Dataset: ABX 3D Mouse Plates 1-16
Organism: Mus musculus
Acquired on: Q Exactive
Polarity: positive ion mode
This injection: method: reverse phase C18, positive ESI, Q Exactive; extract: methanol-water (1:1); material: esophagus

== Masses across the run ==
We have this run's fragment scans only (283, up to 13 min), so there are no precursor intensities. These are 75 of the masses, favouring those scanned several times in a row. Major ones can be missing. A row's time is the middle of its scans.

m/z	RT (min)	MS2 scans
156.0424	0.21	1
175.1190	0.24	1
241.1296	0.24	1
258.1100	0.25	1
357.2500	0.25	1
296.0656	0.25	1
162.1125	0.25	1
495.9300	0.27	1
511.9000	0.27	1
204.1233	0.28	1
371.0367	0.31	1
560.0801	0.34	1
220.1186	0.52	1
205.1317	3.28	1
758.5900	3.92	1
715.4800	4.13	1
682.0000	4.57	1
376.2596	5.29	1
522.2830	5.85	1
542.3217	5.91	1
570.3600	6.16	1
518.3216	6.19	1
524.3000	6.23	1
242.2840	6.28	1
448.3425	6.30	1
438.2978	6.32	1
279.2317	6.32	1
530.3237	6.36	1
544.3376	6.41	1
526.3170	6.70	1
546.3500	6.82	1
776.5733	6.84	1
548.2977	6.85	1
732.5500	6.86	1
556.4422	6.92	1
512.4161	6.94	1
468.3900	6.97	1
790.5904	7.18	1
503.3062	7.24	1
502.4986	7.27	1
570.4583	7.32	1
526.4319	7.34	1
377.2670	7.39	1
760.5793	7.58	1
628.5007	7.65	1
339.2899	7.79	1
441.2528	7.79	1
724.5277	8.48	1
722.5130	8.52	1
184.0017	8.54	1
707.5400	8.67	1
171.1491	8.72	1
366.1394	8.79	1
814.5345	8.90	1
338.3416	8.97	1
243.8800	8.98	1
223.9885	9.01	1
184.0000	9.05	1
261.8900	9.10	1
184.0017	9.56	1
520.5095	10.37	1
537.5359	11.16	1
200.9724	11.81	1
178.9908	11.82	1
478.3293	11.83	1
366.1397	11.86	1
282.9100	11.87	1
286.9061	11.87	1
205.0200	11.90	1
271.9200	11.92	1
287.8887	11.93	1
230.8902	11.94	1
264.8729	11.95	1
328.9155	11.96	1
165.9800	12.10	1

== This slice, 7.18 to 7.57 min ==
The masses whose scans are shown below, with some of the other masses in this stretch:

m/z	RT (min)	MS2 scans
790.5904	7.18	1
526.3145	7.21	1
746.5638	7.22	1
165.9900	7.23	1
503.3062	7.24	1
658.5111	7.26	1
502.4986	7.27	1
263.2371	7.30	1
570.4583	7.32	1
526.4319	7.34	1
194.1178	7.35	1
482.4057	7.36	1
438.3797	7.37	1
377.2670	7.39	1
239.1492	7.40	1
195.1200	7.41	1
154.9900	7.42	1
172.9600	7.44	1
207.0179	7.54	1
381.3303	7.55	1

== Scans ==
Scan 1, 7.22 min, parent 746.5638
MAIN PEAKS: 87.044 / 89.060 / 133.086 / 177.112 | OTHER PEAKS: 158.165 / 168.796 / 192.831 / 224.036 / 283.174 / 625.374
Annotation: Ion C37H80NO13+, likely [M+NH4]+ of C37H76O13; structure open.
Structure candidates for C37H76O13 [M+NH4]+, most likely first:
CCCCCCCCCCCCCOCCOCCOCCOCCOCCOCCOCCOCCOCCOCCOCCOCCO: 46%
CC(C)CCCCCCCCCCOCCOCCOCCOCCOCCOCCOCCOCCOCCOCCOCCOCCO: 4%
not listed: 50%
Peak formulas, by exact mass:
87.044 C4H7O2+
89.060 C4H9O2+
133.086 C6H13O3+
177.112 C8H17O4+

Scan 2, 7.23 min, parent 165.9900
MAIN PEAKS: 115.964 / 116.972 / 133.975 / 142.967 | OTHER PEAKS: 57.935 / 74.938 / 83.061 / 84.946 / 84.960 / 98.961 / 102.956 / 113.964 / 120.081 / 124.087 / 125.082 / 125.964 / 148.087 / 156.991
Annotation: Likely inorganic or metal-containing ion.

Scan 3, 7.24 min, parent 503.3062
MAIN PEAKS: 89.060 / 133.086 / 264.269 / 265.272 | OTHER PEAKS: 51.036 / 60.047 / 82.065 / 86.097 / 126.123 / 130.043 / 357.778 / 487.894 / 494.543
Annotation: The ion is C22H47O12+. This scan alone may not settle the call. Some main peaks are unassigned, so the spectrum may be mixed.

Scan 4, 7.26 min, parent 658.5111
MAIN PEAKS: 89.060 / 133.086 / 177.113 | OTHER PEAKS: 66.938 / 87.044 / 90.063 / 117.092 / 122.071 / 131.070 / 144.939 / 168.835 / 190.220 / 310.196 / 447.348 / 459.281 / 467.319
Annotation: Ion C33H72NO11+, likely [M+NH4]+ of C33H68O11; structure open.
Structure candidates for C33H68O11 [M+NH4]+, most likely first:
C13-Alcohol-10-ethoxylate, CCCCCCCCCCCCCOCCOCCOCCOCCOCCOCCOCCOCCOCCOCCO: 23%
CCCCCCCCCCCC(C)OCCOCCOCCOCCOCCOCCOCCOCCOCCOCCO: 20%
CC(C)CCCCCCCCCCOCCOCCOCCOCCOCCOCCOCCOCCOCCOCCO: 5%
not listed: 52%
Peak formulas, by exact mass:
87.044 C4H7O2+
89.060 C4H9O2+
133.086 C6H13O3+
177.113 C8H17O4+
459.281 C20H43O11+ (loss of C13H29N)

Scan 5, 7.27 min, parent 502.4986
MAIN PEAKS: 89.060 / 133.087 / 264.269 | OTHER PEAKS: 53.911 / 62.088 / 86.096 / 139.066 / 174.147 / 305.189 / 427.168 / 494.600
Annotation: Best ion formula, uncertain: C34H64NO+.
Peak formulas, by exact mass:
86.096 C5H12N+
264.269 C18H34N+

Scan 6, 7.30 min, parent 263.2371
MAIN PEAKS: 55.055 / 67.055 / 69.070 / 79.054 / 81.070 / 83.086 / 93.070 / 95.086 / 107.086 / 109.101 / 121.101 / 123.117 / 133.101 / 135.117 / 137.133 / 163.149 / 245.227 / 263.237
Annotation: The ion is C18H31O+.
Peak formulas, by exact mass:
55.055 C4H7+
67.055 C5H7+ (loss of C13H24O)
69.070 C5H9+ (loss of C13H22O)
79.054 C6H7+ (loss of C12H24O)
81.070 C6H9+ (loss of C12H22O)
83.086 C6H11+ (loss of C12H20O)
93.070 C7H9+ (loss of C11H22O)
95.086 C7H11+ (loss of C11H20O)
107.086 C8H11+ (loss of C10H20O)
109.101 C8H13+ (loss of C10H18O)
121.101 C9H13+ (loss of C9H18O)
123.117 C9H15+ (loss of C9H16O)
133.101 C10H13+ (loss of C8H18O)
135.117 C10H15+ (loss of C8H16O)
137.133 C10H17+ (loss of C8H14O)
163.149 C12H19+ (loss of C6H12O)
245.227 C18H29+ (loss of H2O)
263.237 precursor

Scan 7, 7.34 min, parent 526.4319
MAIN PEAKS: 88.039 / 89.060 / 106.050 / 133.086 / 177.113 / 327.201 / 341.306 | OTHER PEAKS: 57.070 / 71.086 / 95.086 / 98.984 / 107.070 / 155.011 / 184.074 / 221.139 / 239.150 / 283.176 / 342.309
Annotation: Ion C27H60NO8+, likely [M+NH4]+ of C27H56O8; structure open.
Structure candidates for C27H56O8 [M+NH4]+, most likely first:
CCCCCCCCCCCCCOCCOCCOCCOCCOCCOCCOCCO: 22%
CCCCCCCCCCCC(C)OCCOCCOCCOCCOCCOCCOCCO (in silico): 6%
CC(C)CCCCCCCCCCOCCOCCOCCOCCOCCOCCOCCO: 4%
not listed: 68%
Peak formulas, by exact mass:
57.070 C4H9+
71.086 C5H11+
327.201 C14H31O8+ (loss of C13H29N)

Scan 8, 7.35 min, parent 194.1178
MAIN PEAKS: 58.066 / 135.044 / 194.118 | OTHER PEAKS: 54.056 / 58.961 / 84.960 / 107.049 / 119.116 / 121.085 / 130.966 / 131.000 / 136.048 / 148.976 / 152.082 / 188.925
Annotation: Tentatively (4-carboxyphenyl)methyl-trimethylazanium, C[N+](C)(C)Cc1ccc(C(=O)O)cc1 (C11H16NO2, [M]+).
Structure candidates for C11H16NO2 [M]+, most likely first:
(4-carboxyphenyl)methyl-trimethylazanium, C[N+](C)(C)Cc1ccc(C(=O)O)cc1: 57%
(3-carboxyphenyl)methyl-trimethylazanium, C[N+](C)(C)Cc1cccc(C(=O)O)c1: 6%
not listed: 37%
Peak formulas, by exact mass:
58.066 C3H8N+ (loss of C8H8O2)
135.044 C8H7O2+ (loss of C3H9N)
194.118 precursor

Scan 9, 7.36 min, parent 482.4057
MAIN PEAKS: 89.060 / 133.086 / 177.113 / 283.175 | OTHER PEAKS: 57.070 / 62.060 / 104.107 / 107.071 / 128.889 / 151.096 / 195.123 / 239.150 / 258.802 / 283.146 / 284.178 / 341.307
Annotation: Ion C25H56NO7+, likely [M+NH4]+ of C25H52O7; structure open.
Structure candidates for C25H52O7 [M+NH4]+, most likely first:
CCCCCCCCCCCCCOCCOCCOCCOCCOCCOCCO: 27%
CCCCCCCCCCCC(C)OCCOCCOCCOCCOCCOCCO (in silico): 8%
not listed: 65%
Peak formulas, by exact mass:
195.123 C8H19O5+
283.175 C12H27O7+ (loss of C13H29N)

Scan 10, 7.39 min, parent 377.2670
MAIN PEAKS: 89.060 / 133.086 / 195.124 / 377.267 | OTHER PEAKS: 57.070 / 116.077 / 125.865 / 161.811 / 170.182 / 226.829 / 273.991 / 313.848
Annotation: Probably MG 18:2, C21H38O4, as [M+Na]+. Another ion of the same compound would help confirm this.
Peak formulas, by exact mass:
57.070 C4H9+
377.267 precursor

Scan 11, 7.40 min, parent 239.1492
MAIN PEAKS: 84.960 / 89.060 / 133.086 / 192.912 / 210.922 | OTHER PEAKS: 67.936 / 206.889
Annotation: [M+H]+ of C10H22O6, probably pentaethylene glycol, OCCOCCOCCOCCOCCO.
Structure candidates for C10H22O6 [M+H]+, most likely first:
pentaethylene glycol, OCCOCCOCCOCCOCCO: 86%
not listed: 14%
Peak formulas, by exact mass:
89.060 C4H9O2+ (piece *CCOCCO)
133.086 C6H13O3+ (piece *CCOCCOCCO)

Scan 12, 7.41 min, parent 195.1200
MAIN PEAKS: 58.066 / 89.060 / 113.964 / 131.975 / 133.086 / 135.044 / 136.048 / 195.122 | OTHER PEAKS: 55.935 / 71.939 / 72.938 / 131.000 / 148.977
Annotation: No confident formula. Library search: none.

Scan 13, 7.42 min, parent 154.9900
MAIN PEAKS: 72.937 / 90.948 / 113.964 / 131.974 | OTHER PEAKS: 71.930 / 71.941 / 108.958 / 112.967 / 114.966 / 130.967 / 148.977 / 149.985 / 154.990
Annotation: Likely inorganic or metal-containing ion.

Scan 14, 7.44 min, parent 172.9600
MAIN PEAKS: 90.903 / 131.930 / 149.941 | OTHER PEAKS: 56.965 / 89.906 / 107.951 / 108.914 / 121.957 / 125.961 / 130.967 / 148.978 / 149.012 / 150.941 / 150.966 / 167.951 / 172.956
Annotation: Likely inorganic or metal-containing ion.

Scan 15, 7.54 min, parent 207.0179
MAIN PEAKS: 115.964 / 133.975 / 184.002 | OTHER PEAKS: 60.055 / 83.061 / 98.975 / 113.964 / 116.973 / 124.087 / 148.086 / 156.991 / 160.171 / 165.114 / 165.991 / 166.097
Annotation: Likely inorganic or metal-containing ion. This scan alone may not settle the call.

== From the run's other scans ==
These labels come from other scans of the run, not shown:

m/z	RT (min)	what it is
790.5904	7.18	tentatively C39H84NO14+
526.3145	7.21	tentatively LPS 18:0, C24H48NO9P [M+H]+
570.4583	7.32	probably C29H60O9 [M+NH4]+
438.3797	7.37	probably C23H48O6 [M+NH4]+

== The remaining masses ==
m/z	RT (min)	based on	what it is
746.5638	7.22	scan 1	probably C37H76O13 [M+NH4]+
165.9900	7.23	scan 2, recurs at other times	probably an inorganic or metal-containing ion (perhaps background, or a peak's tail)
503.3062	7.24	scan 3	probably C22H47O12+ (the spectrum may be mixed)
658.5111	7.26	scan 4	probably C33H68O11 [M+NH4]+
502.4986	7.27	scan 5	tentatively C34H64NO+
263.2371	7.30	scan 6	C18H31O+
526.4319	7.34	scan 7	probably C27H56O8 [M+NH4]+
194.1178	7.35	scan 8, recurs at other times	tentatively (4-carboxyphenyl)methyl-trimethylazanium, C11H16NO2 [M]+, usually a lab contaminant (perhaps background, or a peak's tail)
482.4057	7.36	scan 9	probably C25H52O7 [M+NH4]+
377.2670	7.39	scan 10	likely MG 18:2, C21H38O4 [M+Na]+
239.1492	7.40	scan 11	likely pentaethylene glycol, C10H22O6 [M+H]+, usually a lab contaminant
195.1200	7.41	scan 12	not assigned
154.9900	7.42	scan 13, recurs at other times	probably an inorganic or metal-containing ion (perhaps background, or a peak's tail)
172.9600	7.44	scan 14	probably an inorganic or metal-containing ion
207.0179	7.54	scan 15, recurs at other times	probably an inorganic or metal-containing ion (perhaps background, or a peak's tail)
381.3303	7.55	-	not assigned